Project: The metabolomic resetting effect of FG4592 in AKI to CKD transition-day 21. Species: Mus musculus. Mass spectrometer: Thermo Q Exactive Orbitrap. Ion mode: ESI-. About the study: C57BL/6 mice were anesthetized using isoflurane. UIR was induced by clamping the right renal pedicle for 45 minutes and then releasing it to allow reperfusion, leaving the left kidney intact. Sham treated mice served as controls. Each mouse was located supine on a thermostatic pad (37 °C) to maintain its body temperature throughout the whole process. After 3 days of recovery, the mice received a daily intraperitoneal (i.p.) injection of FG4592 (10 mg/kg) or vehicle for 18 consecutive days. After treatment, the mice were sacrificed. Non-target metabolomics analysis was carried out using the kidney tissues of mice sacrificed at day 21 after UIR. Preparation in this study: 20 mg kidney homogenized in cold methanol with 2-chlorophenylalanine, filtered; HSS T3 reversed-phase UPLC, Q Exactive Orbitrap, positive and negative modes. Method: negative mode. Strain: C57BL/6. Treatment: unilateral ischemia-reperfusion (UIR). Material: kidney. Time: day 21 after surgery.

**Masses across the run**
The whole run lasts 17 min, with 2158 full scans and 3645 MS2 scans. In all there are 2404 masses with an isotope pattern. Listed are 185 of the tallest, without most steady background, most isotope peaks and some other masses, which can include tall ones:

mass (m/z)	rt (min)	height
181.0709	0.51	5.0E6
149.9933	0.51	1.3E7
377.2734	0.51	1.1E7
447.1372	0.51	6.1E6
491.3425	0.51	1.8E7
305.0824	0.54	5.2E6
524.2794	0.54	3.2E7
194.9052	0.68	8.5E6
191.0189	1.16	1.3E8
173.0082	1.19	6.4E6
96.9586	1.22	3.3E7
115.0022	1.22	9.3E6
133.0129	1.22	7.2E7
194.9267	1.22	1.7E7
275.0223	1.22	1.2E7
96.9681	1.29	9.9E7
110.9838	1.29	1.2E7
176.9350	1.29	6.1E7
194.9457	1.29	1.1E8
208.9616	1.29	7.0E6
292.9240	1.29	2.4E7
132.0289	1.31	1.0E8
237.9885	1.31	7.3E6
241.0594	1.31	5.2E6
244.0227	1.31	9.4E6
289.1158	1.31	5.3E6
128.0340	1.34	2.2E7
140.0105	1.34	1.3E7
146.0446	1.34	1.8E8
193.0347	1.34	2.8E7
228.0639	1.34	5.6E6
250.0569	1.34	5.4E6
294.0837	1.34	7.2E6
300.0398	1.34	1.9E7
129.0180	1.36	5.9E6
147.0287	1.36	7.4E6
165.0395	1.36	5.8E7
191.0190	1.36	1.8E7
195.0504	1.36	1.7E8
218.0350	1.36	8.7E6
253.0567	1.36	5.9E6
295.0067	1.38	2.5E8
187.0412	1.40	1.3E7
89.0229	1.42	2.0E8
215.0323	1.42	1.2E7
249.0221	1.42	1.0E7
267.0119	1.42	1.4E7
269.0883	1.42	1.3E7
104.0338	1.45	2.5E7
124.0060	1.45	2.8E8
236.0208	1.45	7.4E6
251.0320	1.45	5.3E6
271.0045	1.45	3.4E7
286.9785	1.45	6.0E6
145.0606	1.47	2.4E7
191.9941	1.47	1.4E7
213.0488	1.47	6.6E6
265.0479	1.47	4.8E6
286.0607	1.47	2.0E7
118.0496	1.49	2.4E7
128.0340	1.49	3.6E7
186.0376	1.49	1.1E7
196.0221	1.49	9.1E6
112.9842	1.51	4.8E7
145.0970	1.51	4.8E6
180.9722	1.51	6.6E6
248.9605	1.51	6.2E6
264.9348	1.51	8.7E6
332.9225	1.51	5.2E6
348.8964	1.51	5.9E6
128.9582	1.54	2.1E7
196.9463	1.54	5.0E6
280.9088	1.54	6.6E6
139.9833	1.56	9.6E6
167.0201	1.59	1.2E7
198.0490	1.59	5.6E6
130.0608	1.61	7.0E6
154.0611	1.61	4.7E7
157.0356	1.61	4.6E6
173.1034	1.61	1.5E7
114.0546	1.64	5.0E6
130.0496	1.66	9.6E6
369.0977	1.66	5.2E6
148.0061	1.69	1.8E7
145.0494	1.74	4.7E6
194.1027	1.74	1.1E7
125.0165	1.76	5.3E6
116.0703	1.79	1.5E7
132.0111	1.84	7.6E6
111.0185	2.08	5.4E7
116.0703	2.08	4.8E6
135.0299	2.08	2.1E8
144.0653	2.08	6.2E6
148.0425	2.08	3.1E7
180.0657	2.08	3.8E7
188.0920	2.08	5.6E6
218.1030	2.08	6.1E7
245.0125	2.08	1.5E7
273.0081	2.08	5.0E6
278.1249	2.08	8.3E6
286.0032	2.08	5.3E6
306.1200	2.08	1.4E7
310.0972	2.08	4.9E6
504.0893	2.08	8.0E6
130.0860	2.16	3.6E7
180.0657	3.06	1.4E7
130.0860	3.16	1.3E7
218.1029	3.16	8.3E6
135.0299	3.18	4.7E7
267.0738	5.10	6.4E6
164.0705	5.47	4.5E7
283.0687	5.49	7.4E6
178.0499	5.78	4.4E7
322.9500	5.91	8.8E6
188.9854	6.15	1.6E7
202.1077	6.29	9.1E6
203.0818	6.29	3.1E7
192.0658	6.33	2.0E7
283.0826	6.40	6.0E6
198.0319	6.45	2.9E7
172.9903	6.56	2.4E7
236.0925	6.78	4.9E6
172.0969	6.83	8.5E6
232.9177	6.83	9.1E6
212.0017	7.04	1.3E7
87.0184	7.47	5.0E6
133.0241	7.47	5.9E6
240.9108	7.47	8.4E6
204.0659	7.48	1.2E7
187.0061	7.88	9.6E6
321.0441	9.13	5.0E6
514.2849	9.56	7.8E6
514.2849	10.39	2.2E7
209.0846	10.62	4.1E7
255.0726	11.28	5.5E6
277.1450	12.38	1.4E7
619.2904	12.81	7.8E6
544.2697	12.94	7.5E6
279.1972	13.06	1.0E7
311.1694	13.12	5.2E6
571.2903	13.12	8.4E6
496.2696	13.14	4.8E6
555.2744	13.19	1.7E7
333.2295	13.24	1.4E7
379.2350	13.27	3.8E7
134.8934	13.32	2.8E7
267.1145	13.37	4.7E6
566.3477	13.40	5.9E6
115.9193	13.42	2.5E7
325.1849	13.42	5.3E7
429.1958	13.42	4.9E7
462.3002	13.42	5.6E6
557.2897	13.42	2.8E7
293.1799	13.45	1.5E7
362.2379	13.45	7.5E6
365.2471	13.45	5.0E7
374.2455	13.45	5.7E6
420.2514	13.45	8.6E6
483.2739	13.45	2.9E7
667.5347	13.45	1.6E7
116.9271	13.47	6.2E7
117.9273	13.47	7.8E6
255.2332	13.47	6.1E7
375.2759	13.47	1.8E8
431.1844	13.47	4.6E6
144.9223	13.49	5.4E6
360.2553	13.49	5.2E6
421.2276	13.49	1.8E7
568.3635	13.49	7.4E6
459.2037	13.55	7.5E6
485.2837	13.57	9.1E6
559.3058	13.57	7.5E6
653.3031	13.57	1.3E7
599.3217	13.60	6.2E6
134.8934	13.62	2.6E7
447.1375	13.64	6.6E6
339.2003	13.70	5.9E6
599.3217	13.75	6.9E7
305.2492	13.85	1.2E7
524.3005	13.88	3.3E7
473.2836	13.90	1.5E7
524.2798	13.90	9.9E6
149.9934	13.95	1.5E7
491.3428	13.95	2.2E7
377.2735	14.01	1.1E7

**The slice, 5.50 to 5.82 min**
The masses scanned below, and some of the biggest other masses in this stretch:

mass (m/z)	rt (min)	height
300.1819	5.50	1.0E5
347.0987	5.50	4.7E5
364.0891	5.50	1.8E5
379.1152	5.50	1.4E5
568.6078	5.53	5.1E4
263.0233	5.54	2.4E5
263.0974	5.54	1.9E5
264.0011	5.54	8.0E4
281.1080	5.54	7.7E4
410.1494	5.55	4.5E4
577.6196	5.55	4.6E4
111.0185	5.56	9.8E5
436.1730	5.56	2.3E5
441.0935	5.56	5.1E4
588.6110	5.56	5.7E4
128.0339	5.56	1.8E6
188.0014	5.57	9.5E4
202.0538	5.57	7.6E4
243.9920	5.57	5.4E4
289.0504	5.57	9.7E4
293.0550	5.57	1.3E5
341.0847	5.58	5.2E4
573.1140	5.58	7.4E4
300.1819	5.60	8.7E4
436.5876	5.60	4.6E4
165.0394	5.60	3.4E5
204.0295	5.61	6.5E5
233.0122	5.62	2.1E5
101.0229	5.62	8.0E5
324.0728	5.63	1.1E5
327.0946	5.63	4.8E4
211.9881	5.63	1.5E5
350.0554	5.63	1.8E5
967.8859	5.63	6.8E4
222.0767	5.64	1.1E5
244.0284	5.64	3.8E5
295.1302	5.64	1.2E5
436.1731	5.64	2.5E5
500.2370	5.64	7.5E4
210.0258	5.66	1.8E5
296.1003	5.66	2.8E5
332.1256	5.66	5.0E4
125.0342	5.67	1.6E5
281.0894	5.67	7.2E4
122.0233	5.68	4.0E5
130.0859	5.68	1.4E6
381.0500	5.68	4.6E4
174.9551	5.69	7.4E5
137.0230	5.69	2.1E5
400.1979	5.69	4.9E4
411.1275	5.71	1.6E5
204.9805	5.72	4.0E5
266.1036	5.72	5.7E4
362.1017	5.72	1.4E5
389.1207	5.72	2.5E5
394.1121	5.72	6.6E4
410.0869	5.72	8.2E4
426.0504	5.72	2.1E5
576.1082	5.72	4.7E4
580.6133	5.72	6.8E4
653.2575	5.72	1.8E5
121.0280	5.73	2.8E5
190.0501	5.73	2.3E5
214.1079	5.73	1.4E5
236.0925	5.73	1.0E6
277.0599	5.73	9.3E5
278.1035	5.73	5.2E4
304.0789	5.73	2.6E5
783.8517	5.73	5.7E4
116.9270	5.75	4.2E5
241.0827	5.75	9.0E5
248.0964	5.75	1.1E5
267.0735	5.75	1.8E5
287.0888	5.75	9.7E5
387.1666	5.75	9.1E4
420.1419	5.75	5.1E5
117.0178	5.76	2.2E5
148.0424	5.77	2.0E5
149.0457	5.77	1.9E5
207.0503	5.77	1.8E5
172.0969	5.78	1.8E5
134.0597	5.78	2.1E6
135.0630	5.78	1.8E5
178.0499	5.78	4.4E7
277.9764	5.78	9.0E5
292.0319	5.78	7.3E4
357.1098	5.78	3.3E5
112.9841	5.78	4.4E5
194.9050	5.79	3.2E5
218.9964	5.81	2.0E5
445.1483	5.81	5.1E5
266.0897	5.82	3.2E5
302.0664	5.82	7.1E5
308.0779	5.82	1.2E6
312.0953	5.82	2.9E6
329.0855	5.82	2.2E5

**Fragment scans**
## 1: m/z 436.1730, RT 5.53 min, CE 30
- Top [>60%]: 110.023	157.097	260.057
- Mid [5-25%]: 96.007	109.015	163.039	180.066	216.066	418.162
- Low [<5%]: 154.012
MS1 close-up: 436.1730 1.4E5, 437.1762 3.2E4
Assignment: Ion C20H26N3O8-, likely [M-H]- of C20H27N3O8; structure open. Likely class: Polypeptides.
Candidates for C20H27N3O8 [M-H]-, with the chance of each:
- 0.22 CC(=O)NC(C(=O)NC(CC(=O)O)C(=O)NC(Cc1ccc(O)cc1)C(=O)O)C(C)C (in silico)
- 0.78 not listed
Peak assignments:
- 418.162 C20H24N3O7- loss of H2O
- 260.057 C13H10NO5-
- 216.066 C12H10NO3-
- 180.066 C9H10NO3-
- 163.039 C9H7O3-
- 157.097 C7H13N2O2-
- 154.012 C6H4NO4-
- 110.023 C5H4NO2-
- 96.007 C4H2NO2-

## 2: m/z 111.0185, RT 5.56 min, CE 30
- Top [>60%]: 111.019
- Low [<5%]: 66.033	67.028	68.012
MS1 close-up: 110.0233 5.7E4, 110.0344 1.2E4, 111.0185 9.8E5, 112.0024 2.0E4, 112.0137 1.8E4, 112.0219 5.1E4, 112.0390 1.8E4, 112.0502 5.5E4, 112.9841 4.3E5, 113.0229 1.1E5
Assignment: Ion C4H3N2O2-, likely [M-H]- of C4H4N2O2; structure open.

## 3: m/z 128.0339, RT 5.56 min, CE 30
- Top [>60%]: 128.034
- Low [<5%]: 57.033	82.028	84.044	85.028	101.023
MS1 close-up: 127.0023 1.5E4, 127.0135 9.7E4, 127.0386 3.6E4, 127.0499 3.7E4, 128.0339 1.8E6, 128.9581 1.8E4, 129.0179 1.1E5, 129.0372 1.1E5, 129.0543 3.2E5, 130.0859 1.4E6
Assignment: Tentative composition C5H6NO3-. This scan alone may not settle the call.
Peak assignments:
- 128.034 C5H6NO3- (precursor)
- 101.023 C4H5O3- loss of HCN
- 85.028 C4H5O2- loss of HNCO
- 84.044 C4H6NO- loss of CO2
- 82.028 C4H4NO- loss of CH2O2
- 57.033 C3H5O- loss of C2HNO2

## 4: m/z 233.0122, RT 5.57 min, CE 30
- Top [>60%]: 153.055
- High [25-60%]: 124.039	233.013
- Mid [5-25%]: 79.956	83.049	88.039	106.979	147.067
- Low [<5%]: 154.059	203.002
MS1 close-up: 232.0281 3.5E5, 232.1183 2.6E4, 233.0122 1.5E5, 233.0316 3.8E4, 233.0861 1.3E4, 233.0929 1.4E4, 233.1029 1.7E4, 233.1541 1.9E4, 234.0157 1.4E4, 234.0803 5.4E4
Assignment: Ion C8H9O6S-, likely [M-H]- of C8H10O6S; structure open. Likely class: Organic sulfuric acids and derivatives.
Candidates for C8H10O6S [M-H]-, with the chance of each:
- 0.12 Hydroxytyrosol 3'-sulfate, O=S(=O)(O)Oc1cc(CCO)ccc1O
- 0.07 Hydroxy Tyrosol 4-Sulfate, O=S(=O)(O)Oc1ccc(CCO)cc1O
- 0.04 2-(3,5-Dihydroxyphenyl)ethanol sulfate, O=S(=O)(O)Oc1cc(O)cc(CCO)c1
- 0.77 not listed
Peak assignments:
- 203.002 C7H7O5S- loss of CH2O
- 153.055 C8H9O3- loss of SO3
- 106.979 C2H3O3S-
- 83.049 C5H7O-

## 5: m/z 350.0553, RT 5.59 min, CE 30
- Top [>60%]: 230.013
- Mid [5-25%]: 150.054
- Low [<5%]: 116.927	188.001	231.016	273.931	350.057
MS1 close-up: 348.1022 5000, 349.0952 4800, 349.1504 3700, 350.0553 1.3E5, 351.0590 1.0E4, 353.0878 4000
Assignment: Not annotated.

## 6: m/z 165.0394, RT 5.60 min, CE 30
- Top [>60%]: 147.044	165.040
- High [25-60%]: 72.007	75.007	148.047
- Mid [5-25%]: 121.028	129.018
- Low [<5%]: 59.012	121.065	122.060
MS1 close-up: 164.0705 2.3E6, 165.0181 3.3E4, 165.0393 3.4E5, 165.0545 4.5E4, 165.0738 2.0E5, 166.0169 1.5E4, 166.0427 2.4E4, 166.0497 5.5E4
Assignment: Ion formula C5H9O6-; adduct and structure open.

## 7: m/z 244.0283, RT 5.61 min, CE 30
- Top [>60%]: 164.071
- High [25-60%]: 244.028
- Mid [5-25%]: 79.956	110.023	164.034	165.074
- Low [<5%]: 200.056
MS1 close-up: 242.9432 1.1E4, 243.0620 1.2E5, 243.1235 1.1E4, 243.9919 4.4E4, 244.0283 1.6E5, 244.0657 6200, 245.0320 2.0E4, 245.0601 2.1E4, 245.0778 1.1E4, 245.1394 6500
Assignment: Mass differences fit SO3 to 164.071. Tentative formulas, best first: C9H10NO5S- 0.89. The first would be C9H11NO5S as [M-H]-. Assuming C9H10NO5S-: assigned product ions: 200.056 C8H10NO5-, 164.071 C9H10NO2-, 164.034 C8H6NO3-, 110.023 C5H4NO2-.

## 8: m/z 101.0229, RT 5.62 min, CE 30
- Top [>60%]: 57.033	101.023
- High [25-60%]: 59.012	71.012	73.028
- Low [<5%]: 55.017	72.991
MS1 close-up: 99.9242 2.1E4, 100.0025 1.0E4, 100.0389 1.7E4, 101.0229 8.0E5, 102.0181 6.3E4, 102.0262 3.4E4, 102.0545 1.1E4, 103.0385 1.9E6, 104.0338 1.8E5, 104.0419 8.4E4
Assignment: Ion formula C4H5O3-; adduct and structure open. This scan alone may not settle the call.
Peak assignments:
- 101.023 C4H5O3- (precursor)
- 73.028 C3H5O2- loss of CO
- 71.012 C3H3O2- loss of CH2O
- 59.012 C2H3O2- loss of C2H2O
- 57.033 C3H5O- loss of CO2

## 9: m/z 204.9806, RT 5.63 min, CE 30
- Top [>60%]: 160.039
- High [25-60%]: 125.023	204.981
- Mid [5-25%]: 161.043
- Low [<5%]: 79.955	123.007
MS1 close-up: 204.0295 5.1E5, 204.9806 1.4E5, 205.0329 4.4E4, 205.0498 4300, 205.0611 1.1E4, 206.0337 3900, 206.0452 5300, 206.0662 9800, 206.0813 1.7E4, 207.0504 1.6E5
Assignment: Ion formula C6H5O6S-; adduct and structure open. This scan alone may not settle the call. Some main peaks are unassigned, so the spectrum may be mixed.

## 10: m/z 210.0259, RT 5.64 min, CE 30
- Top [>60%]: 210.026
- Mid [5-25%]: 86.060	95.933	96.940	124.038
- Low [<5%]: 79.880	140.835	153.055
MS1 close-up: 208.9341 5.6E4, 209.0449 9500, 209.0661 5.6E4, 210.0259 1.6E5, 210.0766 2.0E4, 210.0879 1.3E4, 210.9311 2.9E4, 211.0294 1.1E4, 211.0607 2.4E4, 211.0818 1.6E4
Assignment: Tentative formulas, best first: C6H12NO3S2- 0.83. The first would be C6H13NO3S2 as [M-H]-. Assuming C6H12NO3S2-: assigned product ions: 124.038 C6H6NO2-, 96.940 HO2S2-, 86.060 C4H8NO-.

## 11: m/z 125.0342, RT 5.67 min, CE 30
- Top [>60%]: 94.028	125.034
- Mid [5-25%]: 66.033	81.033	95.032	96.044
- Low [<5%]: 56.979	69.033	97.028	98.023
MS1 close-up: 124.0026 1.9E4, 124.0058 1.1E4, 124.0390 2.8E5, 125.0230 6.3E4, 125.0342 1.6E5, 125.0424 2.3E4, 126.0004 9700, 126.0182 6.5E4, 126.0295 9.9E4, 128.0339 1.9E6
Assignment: Ion C5H5N2O2-, likely [M-H]- of C5H6N2O2; structure open.

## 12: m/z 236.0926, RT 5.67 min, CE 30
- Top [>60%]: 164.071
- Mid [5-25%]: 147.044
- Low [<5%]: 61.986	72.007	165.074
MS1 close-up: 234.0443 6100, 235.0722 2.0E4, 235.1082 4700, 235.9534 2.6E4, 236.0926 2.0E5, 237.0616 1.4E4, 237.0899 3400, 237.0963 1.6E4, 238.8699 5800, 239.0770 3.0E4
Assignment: Ion C12H14NO4-, likely [M-H]- of C12H15NO4; structure open. Likely class: Carboxylic acids and derivatives.
Candidates for C12H15NO4 [M-H]-, with the chance of each:
- 0.15 2-(2-carboxyethylamino)-3-phenylpropanoic acid, O=C(O)CCNC(Cc1ccccc1)C(=O)O (in silico)
- 0.04 3-hydroxypropionyl phenylalanine, O=C(CCO)NC(Cc1ccccc1)C(=O)O
- 0.81 not listed
Peak assignments:
- 164.071 C9H10NO2- loss of C3H4O2
- 147.044 C9H7O2- loss of C3H7NO2
- 72.007 C2H2NO2-

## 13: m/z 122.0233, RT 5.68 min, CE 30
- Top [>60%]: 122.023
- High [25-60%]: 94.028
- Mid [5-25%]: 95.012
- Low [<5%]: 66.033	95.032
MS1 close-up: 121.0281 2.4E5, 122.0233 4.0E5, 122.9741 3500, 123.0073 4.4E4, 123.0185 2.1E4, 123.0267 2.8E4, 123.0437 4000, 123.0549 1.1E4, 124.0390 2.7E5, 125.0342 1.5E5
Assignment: Ion C6H4NO2-, likely [M-H]- of C6H5NO2; structure open.
Peak assignments:
- 122.023 C6H4NO2- (precursor)
- 95.012 C5H3O2- loss of HCN
- 94.028 C5H4NO- loss of CO
- 66.033 C4H4N- loss of C2O2

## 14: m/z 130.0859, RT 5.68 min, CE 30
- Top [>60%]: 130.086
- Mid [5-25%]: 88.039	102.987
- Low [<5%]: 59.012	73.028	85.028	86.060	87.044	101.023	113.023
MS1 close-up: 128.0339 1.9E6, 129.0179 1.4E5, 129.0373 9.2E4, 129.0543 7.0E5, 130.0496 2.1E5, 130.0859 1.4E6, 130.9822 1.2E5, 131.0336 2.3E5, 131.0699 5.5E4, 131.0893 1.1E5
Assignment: Ion C6H12NO2-, likely [M-H]- of C6H13NO2; structure open.
Peak assignments:
- 130.086 C6H12NO2- (precursor)
- 88.039 C3H6NO2- loss of C3H6
- 87.044 C4H7O2- loss of C2H5N
- 86.060 C4H8NO- loss of C2H4O
- 85.028 C4H5O2- loss of C2H7N
- 73.028 C3H5O2- loss of C3H7N
- 59.012 C2H3O2- loss of C4H9N

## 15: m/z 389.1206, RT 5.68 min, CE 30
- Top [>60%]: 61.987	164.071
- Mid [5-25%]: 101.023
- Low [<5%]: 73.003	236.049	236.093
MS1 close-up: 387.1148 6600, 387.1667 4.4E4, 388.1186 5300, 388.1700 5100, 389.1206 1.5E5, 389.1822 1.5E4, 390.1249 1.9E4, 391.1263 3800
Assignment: Unassigned.

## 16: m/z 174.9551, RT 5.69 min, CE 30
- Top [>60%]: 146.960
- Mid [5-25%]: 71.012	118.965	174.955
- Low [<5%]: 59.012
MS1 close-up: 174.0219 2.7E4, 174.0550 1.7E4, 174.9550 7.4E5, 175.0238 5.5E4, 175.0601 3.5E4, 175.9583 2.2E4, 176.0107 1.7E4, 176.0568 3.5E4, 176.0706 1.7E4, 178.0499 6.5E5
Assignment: Reads as inorganic or metal-containing ion.

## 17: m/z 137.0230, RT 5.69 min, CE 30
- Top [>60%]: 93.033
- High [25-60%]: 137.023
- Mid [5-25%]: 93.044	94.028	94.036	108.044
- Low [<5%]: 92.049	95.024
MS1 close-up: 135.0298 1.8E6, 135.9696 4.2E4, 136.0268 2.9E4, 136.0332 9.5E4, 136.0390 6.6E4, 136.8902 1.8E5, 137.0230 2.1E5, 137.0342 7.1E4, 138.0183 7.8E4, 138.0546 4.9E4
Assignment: Mass differences fit CO2 to 93.033. Tentative formulas, best first: C7H5O3- 0.80. The first would be C7H6O3 as [M-H]-. The spectrum may be mixed.

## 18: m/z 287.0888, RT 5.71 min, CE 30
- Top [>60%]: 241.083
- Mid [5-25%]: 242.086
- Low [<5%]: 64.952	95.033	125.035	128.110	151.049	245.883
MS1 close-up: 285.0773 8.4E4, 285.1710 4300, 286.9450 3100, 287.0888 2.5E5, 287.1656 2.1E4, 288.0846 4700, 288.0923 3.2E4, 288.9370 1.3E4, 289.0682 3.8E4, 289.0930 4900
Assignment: Ion formula C11H15N2O7-; adduct and structure open. Likely class: Pyrimidine nucleosides.
Peak assignments:
- 241.083 C10H13N2O5- loss of CH2O2
- 151.049 C7H7N2O2-

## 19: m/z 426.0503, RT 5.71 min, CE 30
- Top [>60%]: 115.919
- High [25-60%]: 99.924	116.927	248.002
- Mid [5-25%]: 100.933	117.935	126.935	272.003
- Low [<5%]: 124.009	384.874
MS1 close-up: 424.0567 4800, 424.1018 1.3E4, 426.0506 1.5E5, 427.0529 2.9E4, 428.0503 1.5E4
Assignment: Reads as inorganic or metal-containing ion.

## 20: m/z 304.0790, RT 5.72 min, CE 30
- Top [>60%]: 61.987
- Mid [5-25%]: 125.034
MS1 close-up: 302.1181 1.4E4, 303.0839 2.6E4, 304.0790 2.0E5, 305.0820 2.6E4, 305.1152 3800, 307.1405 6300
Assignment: Appears at about the same time as scan 12, and the two masses fit one molecule, C12H15NO4, as [M-H]- there and [M-H+HCOONa]- here. The ion is then C13H15NNaO6-.

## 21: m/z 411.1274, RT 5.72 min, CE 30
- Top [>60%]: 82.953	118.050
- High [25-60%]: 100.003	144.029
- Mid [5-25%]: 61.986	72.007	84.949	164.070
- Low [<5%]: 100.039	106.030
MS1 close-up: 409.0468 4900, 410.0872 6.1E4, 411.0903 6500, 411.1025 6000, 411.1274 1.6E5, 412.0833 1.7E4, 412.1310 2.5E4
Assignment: [M-H]- of C15H20N6O8, probably N6-Threonylcarbamoyladenosine, CC(O)C(NC(=O)Nc1ncnc2c1ncn2C1OC(CO)C(O)C1O)C(=O)O.
Candidates for C15H20N6O8 [M-H]-, with the chance of each:
- 0.81 N6-Threonylcarbamoyladenosine, CC(O)C(NC(=O)Nc1ncnc2c1ncn2C1OC(CO)C(O)C1O)C(=O)O
- 0.19 not listed
Peak assignments:
- 164.070 C9H10NO2-
- 118.050 C4H8NO3- from *NC(C(=O)O)C(C)O
- 100.039 C4H6NO2-
- 100.003 C3H2NO3-

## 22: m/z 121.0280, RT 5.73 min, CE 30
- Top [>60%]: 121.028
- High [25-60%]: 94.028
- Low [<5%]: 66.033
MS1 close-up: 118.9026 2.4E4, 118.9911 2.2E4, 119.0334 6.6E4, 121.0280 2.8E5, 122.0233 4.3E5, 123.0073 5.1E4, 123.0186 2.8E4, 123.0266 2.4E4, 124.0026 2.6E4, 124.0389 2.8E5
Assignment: Tentative composition C7H5O2-. This scan alone may not settle the call.

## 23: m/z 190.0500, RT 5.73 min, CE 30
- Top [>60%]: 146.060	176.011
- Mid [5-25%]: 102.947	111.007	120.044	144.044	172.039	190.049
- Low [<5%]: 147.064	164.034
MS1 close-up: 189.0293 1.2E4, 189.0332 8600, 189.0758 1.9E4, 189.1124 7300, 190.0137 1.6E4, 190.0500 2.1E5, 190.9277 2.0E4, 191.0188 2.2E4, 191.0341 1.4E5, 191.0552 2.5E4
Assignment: Ion formula C10H8NO3-; adduct and structure open.
Peak assignments:
- 190.049 C10H8NO3- (precursor)
- 172.039 C10H6NO2- loss of H2O
- 146.060 C9H8NO- loss of CO2
- 144.044 C9H6NO- loss of CH2O2
- 120.044 C7H6NO- loss of C3H2O2
- 111.007 C5H3O3- loss of C5H5N

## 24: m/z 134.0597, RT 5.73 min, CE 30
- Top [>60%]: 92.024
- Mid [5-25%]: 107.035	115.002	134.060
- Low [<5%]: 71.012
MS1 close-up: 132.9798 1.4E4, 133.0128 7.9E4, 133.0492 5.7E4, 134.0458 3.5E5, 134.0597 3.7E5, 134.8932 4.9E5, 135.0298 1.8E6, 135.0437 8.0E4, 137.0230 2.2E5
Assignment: Tentative composition C8H8NO-.

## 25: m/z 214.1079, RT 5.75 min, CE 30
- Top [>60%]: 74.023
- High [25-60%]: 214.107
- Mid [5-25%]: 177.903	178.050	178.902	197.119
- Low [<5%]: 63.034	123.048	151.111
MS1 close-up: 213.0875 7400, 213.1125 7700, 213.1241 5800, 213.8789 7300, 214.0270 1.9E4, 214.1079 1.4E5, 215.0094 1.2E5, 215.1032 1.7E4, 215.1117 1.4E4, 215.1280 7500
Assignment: Tentative composition C10H16NO4-.
Peak assignments:
- 214.107 C10H16NO4- (precursor)
- 74.023 C2H4NO2-

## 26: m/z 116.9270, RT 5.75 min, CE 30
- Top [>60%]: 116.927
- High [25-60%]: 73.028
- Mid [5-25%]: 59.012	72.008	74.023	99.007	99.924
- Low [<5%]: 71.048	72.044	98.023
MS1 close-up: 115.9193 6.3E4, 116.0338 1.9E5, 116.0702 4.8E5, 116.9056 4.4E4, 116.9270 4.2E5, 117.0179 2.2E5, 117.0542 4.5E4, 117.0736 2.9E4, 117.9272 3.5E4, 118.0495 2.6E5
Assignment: No confident match or formula.

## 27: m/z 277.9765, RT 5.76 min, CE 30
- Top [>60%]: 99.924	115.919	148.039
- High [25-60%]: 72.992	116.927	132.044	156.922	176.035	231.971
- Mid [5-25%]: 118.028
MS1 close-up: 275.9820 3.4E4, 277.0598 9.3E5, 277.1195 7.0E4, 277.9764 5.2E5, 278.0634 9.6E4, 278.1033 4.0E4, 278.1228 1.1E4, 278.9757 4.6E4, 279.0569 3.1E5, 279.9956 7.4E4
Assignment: Mass differences fit CH2O2 to 231.971. Fragments with one fitting formula: 72.992 C2HO3-.

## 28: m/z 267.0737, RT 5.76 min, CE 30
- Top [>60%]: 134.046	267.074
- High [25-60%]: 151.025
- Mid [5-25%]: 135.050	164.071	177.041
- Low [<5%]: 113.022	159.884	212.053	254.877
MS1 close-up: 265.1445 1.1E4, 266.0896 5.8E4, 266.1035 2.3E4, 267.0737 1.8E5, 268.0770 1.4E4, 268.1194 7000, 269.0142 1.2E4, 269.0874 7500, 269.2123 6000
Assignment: Tentative formulas, best first: C10H11N4O5- 0.35; C8H16N2O6P- 0.32.

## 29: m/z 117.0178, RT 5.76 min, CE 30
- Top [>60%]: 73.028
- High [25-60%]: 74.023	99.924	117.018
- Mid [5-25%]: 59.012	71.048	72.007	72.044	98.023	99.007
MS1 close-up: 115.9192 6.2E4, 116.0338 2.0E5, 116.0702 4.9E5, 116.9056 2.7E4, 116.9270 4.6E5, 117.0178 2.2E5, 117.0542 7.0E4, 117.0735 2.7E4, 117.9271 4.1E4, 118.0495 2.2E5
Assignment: Mass differences fit CO2 to 73.028. Fragments with one fitting formula: 73.028 C3H5O2-, 72.007 C2H2NO2-, 59.012 C2H3O2-. The spectrum may be mixed.

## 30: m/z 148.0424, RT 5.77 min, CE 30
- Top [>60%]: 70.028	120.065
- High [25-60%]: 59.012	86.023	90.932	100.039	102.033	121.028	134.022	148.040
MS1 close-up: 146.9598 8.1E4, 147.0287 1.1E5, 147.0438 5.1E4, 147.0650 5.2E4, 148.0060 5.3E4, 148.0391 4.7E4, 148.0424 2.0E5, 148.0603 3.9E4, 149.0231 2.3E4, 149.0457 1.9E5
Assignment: Mass differences fit CH4S to 100.039. Fragments with one fitting formula: 86.023 C3H4NO2-, 70.028 C3H4NO-, 59.012 C2H3O2-.

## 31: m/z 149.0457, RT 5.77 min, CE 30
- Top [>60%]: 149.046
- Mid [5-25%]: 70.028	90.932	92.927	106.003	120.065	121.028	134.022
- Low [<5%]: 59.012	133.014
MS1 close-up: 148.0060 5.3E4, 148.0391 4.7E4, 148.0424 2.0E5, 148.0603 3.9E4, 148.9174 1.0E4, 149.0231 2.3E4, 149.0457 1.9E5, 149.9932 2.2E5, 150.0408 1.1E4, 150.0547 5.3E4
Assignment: Tentative composition C6H5N4O-.
Peak assignments:
- 149.046 C6H5N4O- (precursor)
- 106.003 C4N3O- loss of C2H5N

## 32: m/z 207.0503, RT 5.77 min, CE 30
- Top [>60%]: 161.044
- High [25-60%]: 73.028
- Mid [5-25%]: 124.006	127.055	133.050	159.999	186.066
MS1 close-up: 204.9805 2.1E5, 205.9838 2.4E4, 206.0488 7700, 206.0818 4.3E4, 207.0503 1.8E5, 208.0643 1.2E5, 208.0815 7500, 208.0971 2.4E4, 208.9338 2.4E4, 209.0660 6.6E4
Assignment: Ion formula C7H11O7-; adduct and structure open.
Peak assignments:
- 161.044 C6H9O5- loss of CH2O2
- 133.050 C5H9O4- loss of C2H2O3
- 73.028 C3H5O2-

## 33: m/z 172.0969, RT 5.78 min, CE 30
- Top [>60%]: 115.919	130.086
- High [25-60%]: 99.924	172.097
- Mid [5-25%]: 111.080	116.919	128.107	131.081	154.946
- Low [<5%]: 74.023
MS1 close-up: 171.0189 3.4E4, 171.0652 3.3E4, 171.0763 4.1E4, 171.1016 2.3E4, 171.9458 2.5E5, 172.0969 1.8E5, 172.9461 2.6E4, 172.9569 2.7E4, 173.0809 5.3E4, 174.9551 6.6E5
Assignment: Ion C8H14NO3-, likely [M-H]- of C8H15NO3; structure open. The spectrum may be mixed.

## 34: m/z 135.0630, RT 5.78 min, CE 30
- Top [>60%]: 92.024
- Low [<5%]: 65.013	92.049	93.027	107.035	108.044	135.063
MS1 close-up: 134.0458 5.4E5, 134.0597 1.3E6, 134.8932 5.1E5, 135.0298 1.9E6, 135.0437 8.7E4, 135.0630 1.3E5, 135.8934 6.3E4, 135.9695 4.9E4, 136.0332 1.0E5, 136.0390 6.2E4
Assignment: Tentative composition C8H8NO-. What was isolated is the M+1 isotope of that ion. The spectrum may be mixed.

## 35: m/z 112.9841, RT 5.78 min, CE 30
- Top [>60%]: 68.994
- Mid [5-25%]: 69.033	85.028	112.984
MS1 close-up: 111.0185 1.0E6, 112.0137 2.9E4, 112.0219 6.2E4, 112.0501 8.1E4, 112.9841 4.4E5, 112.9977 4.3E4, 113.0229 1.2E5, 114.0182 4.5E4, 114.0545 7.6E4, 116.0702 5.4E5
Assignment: [M-H]- of C2HF3O2, probably Trifluoroacetic acid, O=C(O)C(F)(F)F. Likely class: Carboxylic acids and derivatives.
Candidates for C2HF3O2 [M-H]-, with the chance of each:
- 0.82 Trifluoroacetic acid, O=C(O)C(F)(F)F
- 0.18 not listed
Peak assignments:
- 112.984 C2F3O2- (precursor)
- 68.994 CF3- loss of CO2

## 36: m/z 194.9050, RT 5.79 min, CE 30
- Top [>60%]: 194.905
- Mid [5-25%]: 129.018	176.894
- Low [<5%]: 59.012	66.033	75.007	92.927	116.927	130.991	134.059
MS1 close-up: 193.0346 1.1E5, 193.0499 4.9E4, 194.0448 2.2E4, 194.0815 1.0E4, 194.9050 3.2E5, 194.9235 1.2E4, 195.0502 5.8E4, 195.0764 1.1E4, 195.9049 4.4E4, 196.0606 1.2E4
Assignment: Reads as inorganic or metal-containing ion.

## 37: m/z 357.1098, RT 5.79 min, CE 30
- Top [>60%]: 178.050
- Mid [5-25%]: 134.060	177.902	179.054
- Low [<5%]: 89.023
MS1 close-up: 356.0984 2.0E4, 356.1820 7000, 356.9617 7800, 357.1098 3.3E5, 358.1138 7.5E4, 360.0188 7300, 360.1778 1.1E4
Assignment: Ion formula C18H17N2O6-; adduct and structure open.
Peak assignments:
- 178.050 C9H8NO3-
- 134.060 C8H8NO-

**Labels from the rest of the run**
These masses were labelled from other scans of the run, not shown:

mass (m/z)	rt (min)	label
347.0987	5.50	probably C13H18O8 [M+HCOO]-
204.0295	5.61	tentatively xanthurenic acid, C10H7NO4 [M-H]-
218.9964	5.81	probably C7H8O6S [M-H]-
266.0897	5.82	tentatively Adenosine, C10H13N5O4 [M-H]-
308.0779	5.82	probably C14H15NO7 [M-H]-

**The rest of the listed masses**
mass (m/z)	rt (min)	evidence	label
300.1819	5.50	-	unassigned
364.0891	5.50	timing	probably [M+NO3]- of the molecule that gives 347.0987 (C13H18O8)
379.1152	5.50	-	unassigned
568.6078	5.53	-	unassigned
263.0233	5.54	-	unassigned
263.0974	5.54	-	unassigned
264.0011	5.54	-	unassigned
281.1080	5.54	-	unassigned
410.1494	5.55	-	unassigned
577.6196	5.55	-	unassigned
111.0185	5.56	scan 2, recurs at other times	probably C4H4N2O2 [M-H]- (perhaps background, or a peak's tail)
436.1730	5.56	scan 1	probably C20H27N3O8 [M-H]-
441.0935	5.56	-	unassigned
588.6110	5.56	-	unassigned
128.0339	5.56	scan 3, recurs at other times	tentatively C5H6NO3- (perhaps background, or a peak's tail)
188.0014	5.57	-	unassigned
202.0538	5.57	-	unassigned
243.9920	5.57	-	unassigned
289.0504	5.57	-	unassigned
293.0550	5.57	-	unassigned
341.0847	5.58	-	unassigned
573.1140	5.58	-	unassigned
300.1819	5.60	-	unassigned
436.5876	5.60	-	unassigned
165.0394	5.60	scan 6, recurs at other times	probably C5H9O6- (perhaps background, or a peak's tail)
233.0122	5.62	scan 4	probably C8H10O6S [M-H]-
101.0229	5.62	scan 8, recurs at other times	probably C4H5O3- (perhaps background, or a peak's tail)
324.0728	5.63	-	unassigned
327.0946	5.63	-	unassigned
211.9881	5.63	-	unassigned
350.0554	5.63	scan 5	unassigned
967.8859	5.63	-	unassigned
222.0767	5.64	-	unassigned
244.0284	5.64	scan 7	unassigned
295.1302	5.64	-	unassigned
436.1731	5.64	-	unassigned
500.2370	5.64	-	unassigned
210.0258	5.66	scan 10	unassigned
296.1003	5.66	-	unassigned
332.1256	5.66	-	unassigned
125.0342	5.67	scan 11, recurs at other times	probably C5H6N2O2 [M-H]- (perhaps background, or a peak's tail)
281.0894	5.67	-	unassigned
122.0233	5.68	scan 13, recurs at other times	probably C6H5NO2 [M-H]- (perhaps background, or a peak's tail)
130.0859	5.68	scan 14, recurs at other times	probably C6H13NO2 [M-H]- (perhaps background, or a peak's tail)
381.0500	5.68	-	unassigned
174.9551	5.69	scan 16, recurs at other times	probably an inorganic or metal-containing ion (perhaps background, or a peak's tail)
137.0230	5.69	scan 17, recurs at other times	unassigned (perhaps background, or a peak's tail)
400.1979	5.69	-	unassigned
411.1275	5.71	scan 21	likely N6-Threonylcarbamoyladenosine, C15H20N6O8 [M-H]-
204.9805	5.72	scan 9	probably C6H5O6S- (the spectrum may be mixed)
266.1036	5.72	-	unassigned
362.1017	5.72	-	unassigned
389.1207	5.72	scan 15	unassigned
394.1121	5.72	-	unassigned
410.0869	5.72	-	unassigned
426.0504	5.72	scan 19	probably an inorganic or metal-containing ion
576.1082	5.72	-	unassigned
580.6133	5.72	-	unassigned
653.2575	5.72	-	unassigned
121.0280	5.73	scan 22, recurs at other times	tentatively C7H5O2- (perhaps background, or a peak's tail)
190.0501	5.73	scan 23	C10H8NO3-
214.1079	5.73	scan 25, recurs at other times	tentatively C10H16NO4- (perhaps background, or a peak's tail)
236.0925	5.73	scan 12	probably C12H15NO4 [M-H]-
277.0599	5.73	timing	probably [M+Cl]- of the molecule that gives 287.0888 (C10H14N2O5)
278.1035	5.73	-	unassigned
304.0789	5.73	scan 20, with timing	probably [M-H+HCOONa]- of the molecule that gives 236.0925 (C12H15NO4)
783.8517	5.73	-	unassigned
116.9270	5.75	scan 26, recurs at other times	unassigned (perhaps background, or a peak's tail)
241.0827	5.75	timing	probably [M-H]- of the molecule that gives 287.0888 (C10H14N2O5)
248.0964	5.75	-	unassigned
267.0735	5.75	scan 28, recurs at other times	unassigned (perhaps background, or a peak's tail)
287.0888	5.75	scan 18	C11H15N2O7-, which with 241.0827 and 277.0599 fits [M+HCOO]- of C10H14N2O5
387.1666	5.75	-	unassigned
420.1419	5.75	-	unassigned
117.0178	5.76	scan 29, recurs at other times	unassigned (perhaps background, or a peak's tail)
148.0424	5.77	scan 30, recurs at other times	unassigned (perhaps background, or a peak's tail)
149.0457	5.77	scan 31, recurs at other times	tentatively C6H5N4O- (perhaps background, or a peak's tail)
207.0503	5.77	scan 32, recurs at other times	C7H11O7- (perhaps background, or a peak's tail)
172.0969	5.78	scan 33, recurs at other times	probably C8H15NO3 [M-H]- (the spectrum may be mixed) (perhaps background, or a peak's tail)
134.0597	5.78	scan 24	tentatively C8H8NO-
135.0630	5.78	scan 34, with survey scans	probably an isotope peak of 134.0597
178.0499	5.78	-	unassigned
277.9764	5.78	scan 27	unassigned
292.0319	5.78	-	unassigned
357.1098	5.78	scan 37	C18H17N2O6-
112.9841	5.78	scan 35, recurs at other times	likely Trifluoroacetic acid, C2HF3O2 [M-H]-, usually a lab contaminant (perhaps background, or a peak's tail)
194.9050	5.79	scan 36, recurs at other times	probably an inorganic or metal-containing ion (perhaps background, or a peak's tail)
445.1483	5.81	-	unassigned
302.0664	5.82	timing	probably [M+Cl]- of the molecule that gives 266.0897 (tentatively Adenosine)
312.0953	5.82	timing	probably [M+HCOO]- of the molecule that gives 266.0897 (tentatively Adenosine)
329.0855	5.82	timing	probably [M+NO3]- of the molecule that gives 266.0897 (tentatively Adenosine)

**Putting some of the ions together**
- At 5.50 min, 2 masses probably come from one molecule, C13H18O8: 347.0987 [M+HCOO]- and 364.0891 [M+NO3]-.
- At 5.73 min, 2 masses probably come from one molecule, C12H15NO4: 236.0925 [M-H]- and 304.0789 [M-H+HCOONa]-.
- At 5.75 min, 3 masses probably come from one molecule, C10H14N2O5: 287.0888 [M+HCOO]-, 241.0827 [M-H]- and 277.0599 [M+Cl]-.
- At 5.82 min, 4 masses probably come from one molecule, tentatively Adenosine (C10H13N5O4): 266.0897 [M-H]-, 312.0953 [M+HCOO]-, 302.0664 [M+Cl]- and 329.0855 [M+NO3]-.